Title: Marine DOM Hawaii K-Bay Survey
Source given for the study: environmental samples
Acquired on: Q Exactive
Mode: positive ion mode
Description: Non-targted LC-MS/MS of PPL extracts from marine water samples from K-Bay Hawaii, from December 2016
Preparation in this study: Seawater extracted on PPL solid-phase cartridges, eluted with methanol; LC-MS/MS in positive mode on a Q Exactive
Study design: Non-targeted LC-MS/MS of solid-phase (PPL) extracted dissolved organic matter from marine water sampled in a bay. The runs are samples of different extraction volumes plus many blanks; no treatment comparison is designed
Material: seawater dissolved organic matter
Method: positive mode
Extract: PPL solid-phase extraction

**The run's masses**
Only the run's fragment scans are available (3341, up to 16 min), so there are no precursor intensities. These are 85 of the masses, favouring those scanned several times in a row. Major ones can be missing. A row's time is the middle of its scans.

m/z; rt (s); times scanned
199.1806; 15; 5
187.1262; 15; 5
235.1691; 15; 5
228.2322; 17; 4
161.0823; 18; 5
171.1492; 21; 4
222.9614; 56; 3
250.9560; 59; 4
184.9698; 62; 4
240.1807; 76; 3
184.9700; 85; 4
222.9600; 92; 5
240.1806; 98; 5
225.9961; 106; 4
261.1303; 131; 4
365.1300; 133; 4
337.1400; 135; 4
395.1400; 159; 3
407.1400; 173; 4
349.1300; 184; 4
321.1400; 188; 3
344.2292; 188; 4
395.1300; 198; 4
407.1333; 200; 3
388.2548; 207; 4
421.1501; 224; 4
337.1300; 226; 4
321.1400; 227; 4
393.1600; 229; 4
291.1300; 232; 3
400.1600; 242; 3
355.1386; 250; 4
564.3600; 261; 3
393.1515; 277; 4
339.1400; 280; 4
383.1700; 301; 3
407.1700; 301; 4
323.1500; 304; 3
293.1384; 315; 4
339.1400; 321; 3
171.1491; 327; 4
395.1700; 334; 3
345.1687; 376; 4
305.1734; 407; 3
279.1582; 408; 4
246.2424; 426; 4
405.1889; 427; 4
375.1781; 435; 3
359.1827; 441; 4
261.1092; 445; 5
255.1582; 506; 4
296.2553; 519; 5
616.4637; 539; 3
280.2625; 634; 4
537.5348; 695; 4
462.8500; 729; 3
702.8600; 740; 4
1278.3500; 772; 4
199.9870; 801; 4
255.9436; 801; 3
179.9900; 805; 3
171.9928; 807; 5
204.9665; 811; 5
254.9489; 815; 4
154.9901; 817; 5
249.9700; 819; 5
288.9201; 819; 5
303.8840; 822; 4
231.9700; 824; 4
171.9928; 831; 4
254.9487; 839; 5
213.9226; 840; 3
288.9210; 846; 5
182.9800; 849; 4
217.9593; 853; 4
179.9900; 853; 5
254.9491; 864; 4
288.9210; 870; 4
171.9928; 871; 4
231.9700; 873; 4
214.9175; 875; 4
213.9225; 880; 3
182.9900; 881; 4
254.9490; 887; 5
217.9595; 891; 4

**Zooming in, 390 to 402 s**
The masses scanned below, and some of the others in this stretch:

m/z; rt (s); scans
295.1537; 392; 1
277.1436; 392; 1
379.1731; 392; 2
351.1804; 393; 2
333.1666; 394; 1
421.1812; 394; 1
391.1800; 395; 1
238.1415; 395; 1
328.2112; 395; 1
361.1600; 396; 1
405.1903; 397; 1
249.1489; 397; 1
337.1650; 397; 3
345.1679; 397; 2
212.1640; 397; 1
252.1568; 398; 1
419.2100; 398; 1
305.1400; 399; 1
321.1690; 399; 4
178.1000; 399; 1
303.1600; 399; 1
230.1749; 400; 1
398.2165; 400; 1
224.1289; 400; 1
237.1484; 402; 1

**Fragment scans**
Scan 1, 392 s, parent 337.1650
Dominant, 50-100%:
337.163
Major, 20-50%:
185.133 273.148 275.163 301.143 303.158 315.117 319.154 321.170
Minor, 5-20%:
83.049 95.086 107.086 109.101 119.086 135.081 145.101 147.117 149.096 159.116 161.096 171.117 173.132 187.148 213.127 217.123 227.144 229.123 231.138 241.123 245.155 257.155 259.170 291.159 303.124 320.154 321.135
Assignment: Ion C18H25O6+, likely [M+H]+ of C18H24O6; structure open. Estimated probability 0.82.
Peaks:
- 83.049 C5H7O+
- 95.086 C7H11+
- 107.086 C8H11+
- 109.101 C8H13+
- 119.086 C9H11+
- 135.081 C9H11O+
- 145.101 C11H13+ loss of C7H12O6
- 147.117 C11H15+ loss of C7H10O6
- 149.096 C10H13O+ loss of C8H12O5
- 159.116 C12H15+ loss of C6H10O6
- 161.096 C11H13O+ loss of C7H12O5
- 171.117 C13H15+ loss of C5H10O6
- 173.132 C13H17+ loss of C5H8O6
- 185.133 C14H17+ loss of C4H8O6
- 187.148 C14H19+ loss of C4H6O6
- 213.127 C15H17O+ loss of C3H8O5
- 217.123 C14H17O2+ loss of C4H8O4
- 227.144 C16H19O+ loss of C2H6O5
- 229.123 C15H17O2+ loss of C3H8O4
- 231.138 C15H19O2+ loss of C3H6O4
- 241.123 C16H17O2+
- 245.155 C16H21O2+ loss of C2H4O4
- 257.155 C17H21O2+ loss of CH4O4
- 259.170 C17H23O2+ loss of CH2O4
- 273.148 C17H21O3+ loss of CH2O2 + H2O
- 275.163 C17H23O3+ loss of CH2O3
- 291.159 C17H23O4+ loss of CH2O2
- 301.143 C18H21O4+ loss of 2 H2O
- 303.124 C17H19O5+
- 319.154 C18H23O5+ loss of H2O
- 321.135 C17H21O6+ loss of CH4
- 337.163 precursor

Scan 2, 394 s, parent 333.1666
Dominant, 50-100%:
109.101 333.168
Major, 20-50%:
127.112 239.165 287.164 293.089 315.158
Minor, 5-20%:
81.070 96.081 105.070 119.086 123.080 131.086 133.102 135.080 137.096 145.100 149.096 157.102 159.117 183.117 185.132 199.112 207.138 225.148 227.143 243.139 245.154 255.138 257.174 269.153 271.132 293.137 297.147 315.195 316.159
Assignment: Ion formula probably C17H26NaO5+. Estimated probability 0.61.
Peaks:
- 81.070 C6H9+
- 105.070 C8H9+
- 109.101 C8H13+
- 119.086 C9H11+
- 123.080 C8H11O+
- 127.112 C8H15O+
- 131.086 C10H11+
- 133.102 C10H13+
- 135.080 C9H11O+ loss of C8H15NaO4
- 137.096 C9H13O+ loss of C8H13NaO4
- 145.100 C11H13+ loss of C6H13NaO5
- 149.096 C10H13O+ loss of C7H13NaO4
- 157.102 C12H13+
- 159.117 C12H15+ loss of C5H11NaO5
- 183.117 C14H15+
- 185.132 C14H17+
- 199.112 C14H15O+
- 207.138 C13H19O2+ loss of C4H7NaO3
- 225.148 C13H21O3+ loss of C4H5NaO2
- 227.143 C16H19O+
- 239.165 C14H23O3+ loss of C3H3NaO2
- 243.139 C16H19O2+
- 245.154 C16H21O2+
- 255.138 C17H19O2+
- 269.153 C16H22NaO2+ loss of CH2O2 + H2O
- 287.164 C16H24NaO3+ loss of CH2O2
- 315.158 C17H24NaO4+ loss of H2O
- 333.168 precursor

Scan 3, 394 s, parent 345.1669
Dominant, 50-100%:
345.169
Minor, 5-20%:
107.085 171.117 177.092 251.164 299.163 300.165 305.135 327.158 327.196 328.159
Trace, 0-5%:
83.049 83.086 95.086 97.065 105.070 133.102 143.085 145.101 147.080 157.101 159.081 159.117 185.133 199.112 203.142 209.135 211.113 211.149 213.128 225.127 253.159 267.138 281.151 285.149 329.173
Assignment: Ion formula probably C20H25O5+. A better scan would help confirm this. Estimated probability 0.86.
Peaks:
- 83.049 C5H7O+
- 83.086 C6H11+
- 95.086 C7H11+
- 97.065 C6H9O+
- 105.070 C8H9+
- 107.085 C8H11+
- 133.102 C10H13+
- 143.085 C11H11+
- 145.101 C11H13+
- 147.080 C10H11O+ loss of C10H14O4
- 157.101 C12H13+ loss of C8H12O5
- 159.081 C11H11O+ loss of C9H14O4
- 159.117 C12H15+ loss of C8H10O5
- 171.117 C13H15+ loss of C7H10O5
- 177.092 C11H13O2+ loss of C9H12O3
- 185.133 C14H17+ loss of C6H8O5
- 199.112 C14H15O+ loss of C6H10O4
- 203.142 C14H19O+ loss of C6H6O4
- 211.113 C15H15O+ loss of C5H10O4
- 211.149 C16H19+ loss of C4H6O5
- 213.128 C15H17O+ loss of C5H8O4
- 225.127 C16H17O+ loss of C4H8O4
- 253.159 C18H21O+ loss of C2H4O4
- 267.138 C18H19O2+ loss of C2H6O3
- 285.149 C18H21O3+ loss of C2H4O2
- 299.163 C19H23O3+ loss of CH2O2
- 327.158 C20H23O4+ loss of H2O
- 345.169 precursor

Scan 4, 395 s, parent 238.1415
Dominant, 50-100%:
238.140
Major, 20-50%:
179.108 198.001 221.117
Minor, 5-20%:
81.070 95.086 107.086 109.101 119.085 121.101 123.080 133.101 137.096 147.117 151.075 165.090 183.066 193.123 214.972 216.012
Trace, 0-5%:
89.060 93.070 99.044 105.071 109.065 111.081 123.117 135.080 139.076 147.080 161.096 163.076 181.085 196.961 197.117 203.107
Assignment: Ion C11H21NNaO3+, likely [M+Na]+ of C11H21NO3; structure open. Estimated probability 0.91. Likely class: Fatty Acyls. This ion alone may not settle the call.
Peaks:
- 81.070 C6H9+ loss of C5H12NNaO3
- 93.070 C7H9+
- 95.086 C7H11+ loss of C4H10NNaO3
- 99.044 C5H7O2+ loss of C6H14NNaO
- 105.071 C8H9+
- 107.086 C8H11+
- 109.065 C7H9O+
- 109.101 C8H13+ loss of C3H8NNaO3
- 111.081 C7H11O+ loss of C4H10NNaO2
- 119.085 C9H11+
- 121.101 C9H13+
- 123.080 C8H11O+
- 123.117 C9H15+ loss of C2H6NNaO3
- 133.101 C10H13+
- 135.080 C9H11O+
- 137.096 C9H13O+
- 139.076 C8H11O2+
- 147.080 C10H11O+
- 147.117 C11H15+
- 151.075 C9H11O2+
- 161.096 C11H13O+
- 165.090 C10H13O2+
- 179.108 C11H15O2+
- 197.117 C11H17O3+
- 238.140 precursor

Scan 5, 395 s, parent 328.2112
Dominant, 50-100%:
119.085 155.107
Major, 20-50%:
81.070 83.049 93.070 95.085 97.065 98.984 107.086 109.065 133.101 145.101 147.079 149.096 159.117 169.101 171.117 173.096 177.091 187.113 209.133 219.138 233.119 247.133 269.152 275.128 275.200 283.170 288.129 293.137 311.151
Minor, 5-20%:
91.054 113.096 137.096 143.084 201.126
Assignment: Ion formula probably C17H30NO5+. Estimated probability 0.60.
Peaks:
- 81.070 C6H9+
- 83.049 C5H7O+
- 91.054 C7H7+
- 93.070 C7H9+
- 95.085 C7H11+
- 97.065 C6H9O+
- 107.086 C8H11+
- 109.065 C7H9O+
- 113.096 C7H13O+
- 119.085 C9H11+
- 133.101 C10H13+ loss of C7H17NO5
- 137.096 C9H13O+ loss of C8H17NO4
- 145.101 C11H13+
- 149.096 C10H13O+ loss of C7H17NO4
- 155.107 C9H15O2+ loss of C8H15NO3
- 159.117 C12H15+
- 169.101 C13H13+
- 171.117 C13H15+
- 173.096 C12H13O+
- 177.091 C11H13O2+
- 201.126 C14H17O+
- 209.133 C16H17+
- 219.138 C14H19O2+
- 233.119 C14H17O3+
- 247.133 C15H19O3+

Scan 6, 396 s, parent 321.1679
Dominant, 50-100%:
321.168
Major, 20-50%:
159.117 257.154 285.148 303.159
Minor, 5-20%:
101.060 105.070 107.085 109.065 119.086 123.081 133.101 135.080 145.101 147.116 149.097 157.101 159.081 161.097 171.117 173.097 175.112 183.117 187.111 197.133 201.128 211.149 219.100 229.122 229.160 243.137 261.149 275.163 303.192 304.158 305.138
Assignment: Ion formula probably C18H25O5+. Estimated probability 0.68.
Peaks:
- 101.060 C5H9O2+
- 105.070 C8H9+
- 107.085 C8H11+
- 109.065 C7H9O+
- 119.086 C9H11+
- 123.081 C8H11O+ loss of C10H14O4
- 133.101 C10H13+ loss of C8H12O5
- 135.080 C9H11O+ loss of C9H14O4
- 145.101 C11H13+ loss of C7H12O5
- 147.116 C11H15+ loss of C7H10O5
- 149.097 C10H13O+ loss of C8H12O4
- 157.101 C12H13+ loss of C6H12O5
- 159.081 C11H11O+ loss of C7H14O4
- 159.117 C12H15+ loss of C6H10O5
- 161.097 C11H13O+ loss of C7H12O4
- 171.117 C13H15+ loss of C5H10O5
- 173.097 C12H13O+ loss of C6H12O4
- 175.112 C12H15O+ loss of C6H10O4
- 183.117 C14H15+ loss of C4H10O5
- 187.111 C13H15O+ loss of C5H10O4
- 197.133 C15H17+ loss of C3H8O5
- 201.128 C14H17O+ loss of C4H8O4
- 211.149 C16H19+ loss of C2H6O5
- 219.100 C13H15O3+ loss of C5H10O2
- 229.122 C15H17O2+ loss of C3H8O3
- 229.160 C16H21O+ loss of C2H4O4
- 243.137 C16H19O2+ loss of C2H6O3
- 257.154 C17H21O2+ loss of CH2O2 + H2O
- 261.149 C16H21O3+ loss of C2H4O2
- 275.163 C17H23O3+ loss of CH2O2
- 285.148 C18H21O3+ loss of 2 H2O
- 303.159 C18H23O4+ loss of H2O
- 305.138 C17H21O5+ loss of CH4
- 321.168 precursor

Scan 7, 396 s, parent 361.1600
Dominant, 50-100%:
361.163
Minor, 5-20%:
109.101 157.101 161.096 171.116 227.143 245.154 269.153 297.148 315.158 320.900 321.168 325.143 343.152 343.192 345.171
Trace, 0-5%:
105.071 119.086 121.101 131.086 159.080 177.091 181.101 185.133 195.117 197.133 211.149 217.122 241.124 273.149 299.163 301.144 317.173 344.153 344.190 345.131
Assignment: Ion formula probably C18H26NaO6+. A better scan would help confirm this. Estimated probability 0.78.
Peaks:
- 105.071 C8H9+
- 109.101 C8H13+
- 119.086 C9H11+
- 121.101 C9H13+
- 131.086 C10H11+
- 157.101 C12H13+
- 159.080 C11H11O+
- 161.096 C11H13O+
- 171.116 C13H15+ loss of C5H11NaO6
- 177.091 C11H13O2+ loss of C7H13NaO4
- 181.101 C14H13+
- 185.133 C14H17+ loss of C4H9NaO6
- 195.117 C15H15+
- 197.133 C15H17+
- 211.149 C16H19+
- 217.122 C14H17O2+ loss of C4H9NaO4
- 227.143 C16H19O+
- 241.124 C16H17O2+
- 245.154 C16H21O2+ loss of C2H5NaO4
- 269.153 C18H21O2+
- 273.149 C17H21O3+
- 297.148 C17H22NaO3+ loss of CH2O2 + H2O
- 299.163 C17H24NaO3+ loss of CH2O3
- 301.144 C18H21O4+
- 315.158 C17H24NaO4+ loss of CH2O2
- 317.173 C17H26NaO4+ loss of CO2
- 343.152 C18H24NaO5+ loss of H2O
- 345.131 C17H22NaO6+ loss of CH4
- 361.163 precursor

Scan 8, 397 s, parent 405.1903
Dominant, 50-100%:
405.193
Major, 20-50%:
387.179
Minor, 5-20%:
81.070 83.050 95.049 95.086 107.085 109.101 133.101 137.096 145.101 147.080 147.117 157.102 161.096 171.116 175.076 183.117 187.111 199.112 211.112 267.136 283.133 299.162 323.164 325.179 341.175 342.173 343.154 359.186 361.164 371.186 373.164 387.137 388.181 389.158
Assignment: Ion formula probably C22H29O7+. Estimated probability 0.90.
Peaks:
- 81.070 C6H9+
- 83.050 C5H7O+
- 95.049 C6H7O+
- 95.086 C7H11+
- 107.085 C8H11+
- 109.101 C8H13+
- 133.101 C10H13+
- 137.096 C9H13O+
- 145.101 C11H13+
- 147.080 C10H11O+
- 147.117 C11H15+
- 157.102 C12H13+
- 161.096 C11H13O+
- 171.116 C13H15+
- 175.076 C11H11O2+
- 183.117 C14H15+
- 187.111 C13H15O+
- 199.112 C14H15O+
- 211.112 C15H15O+ loss of C7H14O6
- 283.133 C18H19O3+ loss of C4H10O4
- 323.164 C21H23O3+
- 325.179 C21H25O3+ loss of CH4O4
- 341.175 C21H25O4+ loss of CH2O2 + H2O
- 343.154 C20H23O5+ loss of C2H6O2
- 359.186 C21H27O5+ loss of CH2O2
- 361.164 C20H25O6+ loss of C2H4O
- 373.164 C21H25O6+ loss of CH4O
- 387.179 C22H27O6+ loss of H2O
- 389.158 C21H25O7+ loss of CH4
- 405.193 precursor

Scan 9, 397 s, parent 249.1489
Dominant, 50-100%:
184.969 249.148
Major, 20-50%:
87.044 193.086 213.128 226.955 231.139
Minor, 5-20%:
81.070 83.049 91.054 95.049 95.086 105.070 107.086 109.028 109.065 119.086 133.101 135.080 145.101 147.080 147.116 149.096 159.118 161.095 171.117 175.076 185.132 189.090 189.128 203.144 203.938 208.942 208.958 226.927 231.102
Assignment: Ion C15H21O3+, likely [M+H]+ of C15H20O3; structure open. Estimated probability 0.95.
Peaks:
- 81.070 C6H9+ loss of C9H12O3
- 83.049 C5H7O+ loss of C10H14O2
- 87.044 C4H7O2+ loss of C11H14O
- 91.054 C7H7+ loss of C8H14O3
- 95.049 C6H7O+ loss of C9H14O2
- 95.086 C7H11+ loss of C8H10O3
- 105.070 C8H9+ loss of C7H12O3
- 107.086 C8H11+ loss of C7H10O3
- 109.028 C6H5O2+ loss of C9H16O
- 109.065 C7H9O+ loss of C8H12O2
- 119.086 C9H11+ loss of C6H10O3
- 133.101 C10H13+ loss of C5H8O3
- 135.080 C9H11O+ loss of C6H10O2
- 145.101 C11H13+ loss of C4H8O3
- 147.080 C10H11O+ loss of C5H10O2
- 147.116 C11H15+ loss of C4H6O3
- 149.096 C10H13O+ loss of C5H8O2
- 159.118 C12H15+ loss of C3H6O3
- 161.095 C11H13O+ loss of C4H8O2
- 171.117 C13H15+ loss of C2H6O3
- 175.076 C11H11O2+ loss of C4H10O
- 185.132 C14H17+ loss of CH2O2 + H2O
- 189.090 C12H13O2+ loss of C3H8O
- 189.128 C13H17O+ loss of C2H4O2
- 193.086 C11H13O3+ loss of C4H8
- 203.144 C14H19O+ loss of CH2O2
- 213.128 C15H17O+ loss of 2 H2O
- 231.139 C15H19O2+ loss of H2O
- 249.148 precursor

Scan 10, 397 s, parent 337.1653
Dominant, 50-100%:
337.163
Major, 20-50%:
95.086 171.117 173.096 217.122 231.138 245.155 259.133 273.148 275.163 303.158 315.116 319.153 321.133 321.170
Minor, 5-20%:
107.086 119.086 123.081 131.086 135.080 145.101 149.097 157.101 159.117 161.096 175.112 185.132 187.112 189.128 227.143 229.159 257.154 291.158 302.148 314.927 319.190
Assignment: Ion C18H25O6+, likely [M+H]+ of C18H24O6; structure open. Estimated probability 0.84.
Peaks:
- 95.086 C7H11+
- 107.086 C8H11+
- 119.086 C9H11+
- 123.081 C8H11O+
- 131.086 C10H11+
- 135.080 C9H11O+
- 145.101 C11H13+ loss of C7H12O6
- 149.097 C10H13O+ loss of C8H12O5
- 157.101 C12H13+ loss of C6H12O6
- 159.117 C12H15+ loss of C6H10O6
- 161.096 C11H13O+ loss of C7H12O5
- 171.117 C13H15+ loss of C5H10O6
- 173.096 C12H13O+ loss of C6H12O5
- 175.112 C12H15O+ loss of C6H10O5
- 185.132 C14H17+ loss of C4H8O6
- 187.112 C13H15O+ loss of C5H10O5
- 189.128 C13H17O+ loss of C5H8O5
- 217.122 C14H17O2+ loss of C4H8O4
- 227.143 C16H19O+ loss of C2H6O5
- 229.159 C16H21O+ loss of C2H4O5
- 231.138 C15H19O2+ loss of C3H6O4
- 245.155 C16H21O2+ loss of C2H4O4
- 257.154 C17H21O2+ loss of CH4O4
- 259.133 C16H19O3+ loss of C2H6O3
- 273.148 C17H21O3+ loss of CH2O2 + H2O
- 275.163 C17H23O3+ loss of CH2O3
- 291.158 C17H23O4+ loss of CH2O2
- 319.153 C18H23O5+ loss of H2O
- 321.133 C17H21O6+ loss of CH4
- 337.163 precursor

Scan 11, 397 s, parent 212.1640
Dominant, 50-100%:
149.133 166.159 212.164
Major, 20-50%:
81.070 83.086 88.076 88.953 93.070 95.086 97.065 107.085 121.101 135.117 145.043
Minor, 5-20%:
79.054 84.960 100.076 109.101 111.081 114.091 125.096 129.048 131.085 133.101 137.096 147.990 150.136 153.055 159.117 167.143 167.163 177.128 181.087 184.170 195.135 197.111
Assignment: Ion formula C12H22NO2+; adduct and structure open. Estimated probability 1.00.
Peaks:
- 79.054 C6H7+ loss of C6H15NO2
- 81.070 C6H9+ loss of C6H13NO2
- 83.086 C6H11+ loss of C6H11NO2
- 88.076 C4H10NO+ loss of C8H12O
- 93.070 C7H9+ loss of C5H13NO2
- 95.086 C7H11+ loss of C5H11NO2
- 97.065 C6H9O+ loss of C6H13NO
- 100.076 C5H10NO+ loss of C7H12O
- 107.085 C8H11+ loss of C4H11NO2
- 109.101 C8H13+ loss of C4H9NO2
- 111.081 C7H11O+ loss of C5H11NO
- 114.091 C6H12NO+ loss of C6H10O
- 121.101 C9H13+ loss of C3H9NO2
- 125.096 C8H13O+ loss of C4H9NO
- 131.085 C10H11+
- 133.101 C10H13+
- 135.117 C10H15+ loss of C2H7NO2
- 137.096 C9H13O+ loss of C3H9NO
- 149.133 C11H17+ loss of CH5NO2
- 159.117 C12H15+ loss of 2 H2O + NH3
- 166.159 C11H20N+ loss of CH2O2
- 167.143 C11H19O+ loss of CH3NO
- 177.128 C12H17O+ loss of H2O + NH3
- 184.170 C11H22NO+ loss of CO
- 212.164 precursor

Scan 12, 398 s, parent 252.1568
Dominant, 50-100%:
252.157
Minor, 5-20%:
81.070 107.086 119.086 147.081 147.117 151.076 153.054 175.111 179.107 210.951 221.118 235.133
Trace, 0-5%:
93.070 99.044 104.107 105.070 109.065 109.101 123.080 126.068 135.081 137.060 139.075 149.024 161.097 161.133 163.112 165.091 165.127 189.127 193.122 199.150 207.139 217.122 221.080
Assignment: Ion formula C12H23NNaO3+; adduct and structure open. This ion alone may not settle the call. Estimated probability 0.93.
Peaks:
- 81.070 C6H9+ loss of C6H14NNaO3
- 93.070 C7H9+
- 99.044 C5H7O2+ loss of C7H16NNaO
- 104.107 C5H14NO+ loss of C7H9NaO2
- 105.070 C8H9+
- 107.086 C8H11+
- 109.065 C7H9O+
- 109.101 C8H13+ loss of C4H10NNaO3
- 119.086 C9H11+
- 123.080 C8H11O+
- 135.081 C9H11O+
- 137.060 C8H9O2+
- 139.075 C8H11O2+
- 147.081 C10H11O+
- 147.117 C11H15+
- 151.076 C9H11O2+
- 161.097 C11H13O+
- 161.133 C12H17+
- 163.112 C11H15O+
- 165.091 C10H13O2+
- 165.127 C11H17O+
- 175.111 C12H15O+
- 179.107 C11H15O2+
- 193.122 C12H17O2+
- 252.157 precursor

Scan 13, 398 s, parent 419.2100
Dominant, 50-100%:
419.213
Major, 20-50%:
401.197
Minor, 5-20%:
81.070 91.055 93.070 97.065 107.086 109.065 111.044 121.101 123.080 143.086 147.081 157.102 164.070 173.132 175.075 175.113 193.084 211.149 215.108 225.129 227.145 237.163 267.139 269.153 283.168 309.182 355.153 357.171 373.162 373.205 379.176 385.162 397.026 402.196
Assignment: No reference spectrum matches. Tentative formulas, best first: C21H28FN4O4+ 0.20. Mass differences fit CH2O2 to 373.205. Low-mass fragments fit 157.102 C12H13+, 143.086 C11H11+, 121.101 C9H13+, 107.086 C8H11+, 93.070 C7H9+, 91.055 C7H7+, 81.070 C6H9+. Possible markers: 91.055 (benzyl or tropylium).

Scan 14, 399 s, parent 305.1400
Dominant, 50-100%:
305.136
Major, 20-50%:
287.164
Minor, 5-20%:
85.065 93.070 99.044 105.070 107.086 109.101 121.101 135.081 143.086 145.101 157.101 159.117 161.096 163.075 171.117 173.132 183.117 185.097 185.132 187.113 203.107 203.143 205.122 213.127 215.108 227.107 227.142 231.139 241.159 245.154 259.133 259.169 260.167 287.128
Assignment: Ion formula C17H21O5+; adduct and structure open. Possibly formed in the source. Estimated probability 0.91.
Peaks:
- 85.065 C5H9O+
- 93.070 C7H9+
- 99.044 C5H7O2+
- 105.070 C8H9+
- 107.086 C8H11+ loss of C9H10O5
- 109.101 C8H13+ loss of C9H8O5
- 121.101 C9H13+ loss of C8H8O5
- 135.081 C9H11O+ loss of C8H10O4
- 143.086 C11H11+ loss of C6H10O5
- 145.101 C11H13+ loss of C6H8O5
- 157.101 C12H13+ loss of C5H8O5
- 159.117 C12H15+ loss of C5H6O5
- 161.096 C11H13O+ loss of C6H8O4
- 163.075 C10H11O2+ loss of C7H10O3
- 171.117 C13H15+ loss of C4H6O5
- 173.132 C13H17+ loss of C4H4O5
- 183.117 C14H15+ loss of C3H6O5
- 185.097 C13H13O+ loss of C4H8O4
- 185.132 C14H17+ loss of C3H4O5
- 203.107 C13H15O2+ loss of C4H6O3
- 203.143 C14H19O+ loss of C3H2O4
- 205.122 C13H17O2+ loss of C4H4O3
- 213.127 C15H17O+ loss of C2H4O4
- 215.108 C14H15O2+ loss of C3H6O3
- 227.107 C15H15O2+ loss of C2H6O3
- 227.142 C16H19O+ loss of CH2O4
- 231.139 C15H19O2+ loss of C2H2O3
- 259.133 C16H19O3+ loss of CH2O2
- 287.128 C17H19O4+ loss of H2O
- 305.136 precursor

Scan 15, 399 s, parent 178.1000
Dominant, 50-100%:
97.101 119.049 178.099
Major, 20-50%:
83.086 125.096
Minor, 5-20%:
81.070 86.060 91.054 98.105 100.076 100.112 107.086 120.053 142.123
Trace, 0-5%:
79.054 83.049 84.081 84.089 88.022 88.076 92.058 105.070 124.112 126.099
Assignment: [M+H]+ of C8H16ClNO; best candidate, uncertain: 8-chlorooctanamide, NC(=O)CCCCCCCCl. Estimated probability 0.52.
Chance of each structure for C8H16ClNO [M+H]+:
- 8-chlorooctanamide, NC(=O)CCCCCCCCl: 52%
- other: 48%
Peaks:
- 79.054 C6H7+
- 81.070 C6H9+
- 83.086 C6H11+ loss of C2H6ClNO
- 86.060 C4H8NO+ loss of C4H9Cl
- 97.101 C7H13+ loss of CH4ClNO
- 100.076 C5H10NO+ loss of C3H7Cl
- 100.112 C6H14N+ loss of C2H3ClO
- 142.123 C8H16NO+ loss of HCl
- 178.099 precursor

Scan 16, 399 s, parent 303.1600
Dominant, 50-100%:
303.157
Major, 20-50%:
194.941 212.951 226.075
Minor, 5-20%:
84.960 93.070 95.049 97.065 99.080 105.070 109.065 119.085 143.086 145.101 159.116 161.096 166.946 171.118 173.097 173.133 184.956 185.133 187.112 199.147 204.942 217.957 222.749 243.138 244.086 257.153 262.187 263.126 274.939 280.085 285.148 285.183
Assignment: Ion formula C18H23O4+; adduct and structure open. A better scan would help confirm this.

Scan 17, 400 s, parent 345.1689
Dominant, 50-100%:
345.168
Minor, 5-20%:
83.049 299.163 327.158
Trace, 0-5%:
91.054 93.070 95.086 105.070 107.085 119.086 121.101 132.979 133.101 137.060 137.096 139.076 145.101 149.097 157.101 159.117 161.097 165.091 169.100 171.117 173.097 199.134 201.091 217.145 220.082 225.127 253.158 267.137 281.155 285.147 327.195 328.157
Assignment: Ion formula C20H25O5+; adduct and structure open. Estimated probability 0.97.
Peaks:
- 83.049 C5H7O+
- 91.054 C7H7+
- 93.070 C7H9+
- 95.086 C7H11+
- 105.070 C8H9+
- 107.085 C8H11+
- 119.086 C9H11+
- 121.101 C9H13+
- 133.101 C10H13+
- 137.060 C8H9O2+
- 137.096 C9H13O+
- 139.076 C8H11O2+
- 145.101 C11H13+
- 149.097 C10H13O+ loss of C10H12O4
- 157.101 C12H13+ loss of C8H12O5
- 159.117 C12H15+ loss of C8H10O5
- 161.097 C11H13O+ loss of C9H12O4
- 165.091 C10H13O2+ loss of C10H12O3
- 171.117 C13H15+ loss of C7H10O5
- 173.097 C12H13O+ loss of C8H12O4
- 199.134 C11H19O3+ loss of C9H6O2
- 201.091 C13H13O2+ loss of C7H12O3
- 225.127 C16H17O+ loss of C4H8O4
- 253.158 C18H21O+ loss of C2H4O4
- 267.137 C18H19O2+ loss of C2H6O3
- 281.155 C19H21O2+ loss of CH2O2 + H2O
- 299.163 C19H23O3+ loss of CH2O2
- 327.158 C20H23O4+ loss of H2O
- 345.168 precursor

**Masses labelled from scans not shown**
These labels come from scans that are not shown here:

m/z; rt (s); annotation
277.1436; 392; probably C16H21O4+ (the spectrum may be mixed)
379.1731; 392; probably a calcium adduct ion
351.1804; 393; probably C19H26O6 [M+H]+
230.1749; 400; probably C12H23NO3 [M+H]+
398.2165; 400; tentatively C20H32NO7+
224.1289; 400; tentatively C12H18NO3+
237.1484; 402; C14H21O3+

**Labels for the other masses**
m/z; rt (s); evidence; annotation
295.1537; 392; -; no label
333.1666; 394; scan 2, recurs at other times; tentatively C17H26NaO5+ (perhaps background, or a peak's tail)
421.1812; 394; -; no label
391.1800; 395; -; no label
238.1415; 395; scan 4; probably C11H21NO3 [M+Na]+
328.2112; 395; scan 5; tentatively C17H30NO5+
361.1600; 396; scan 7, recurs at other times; tentatively C18H26NaO6+ (perhaps background, or a peak's tail)
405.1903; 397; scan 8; tentatively C22H29O7+
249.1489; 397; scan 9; probably C15H20O3 [M+H]+
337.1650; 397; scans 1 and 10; probably C18H24O6 [M+H]+
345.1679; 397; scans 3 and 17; tentatively C20H25O5+
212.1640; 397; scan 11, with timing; probably [M+H-H2O]+ of the molecule that gives 230.1749 (C12H23NO3)
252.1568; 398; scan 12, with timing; probably [M+Na]+ of the molecule that gives 230.1749 (C12H23NO3)
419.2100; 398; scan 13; no label
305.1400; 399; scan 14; probably C17H21O5+
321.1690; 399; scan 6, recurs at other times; tentatively C18H25O5+ (perhaps background, or a peak's tail)
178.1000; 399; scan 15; tentatively 8-chlorooctanamide, C8H16ClNO [M+H]+
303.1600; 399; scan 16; probably C18H23O4+

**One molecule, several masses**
- At 400 s, 3 masses probably come from one molecule, C12H23NO3: 230.1749 [M+H]+, 252.1568 [M+Na]+ and 212.1640 [M+H-H2O]+.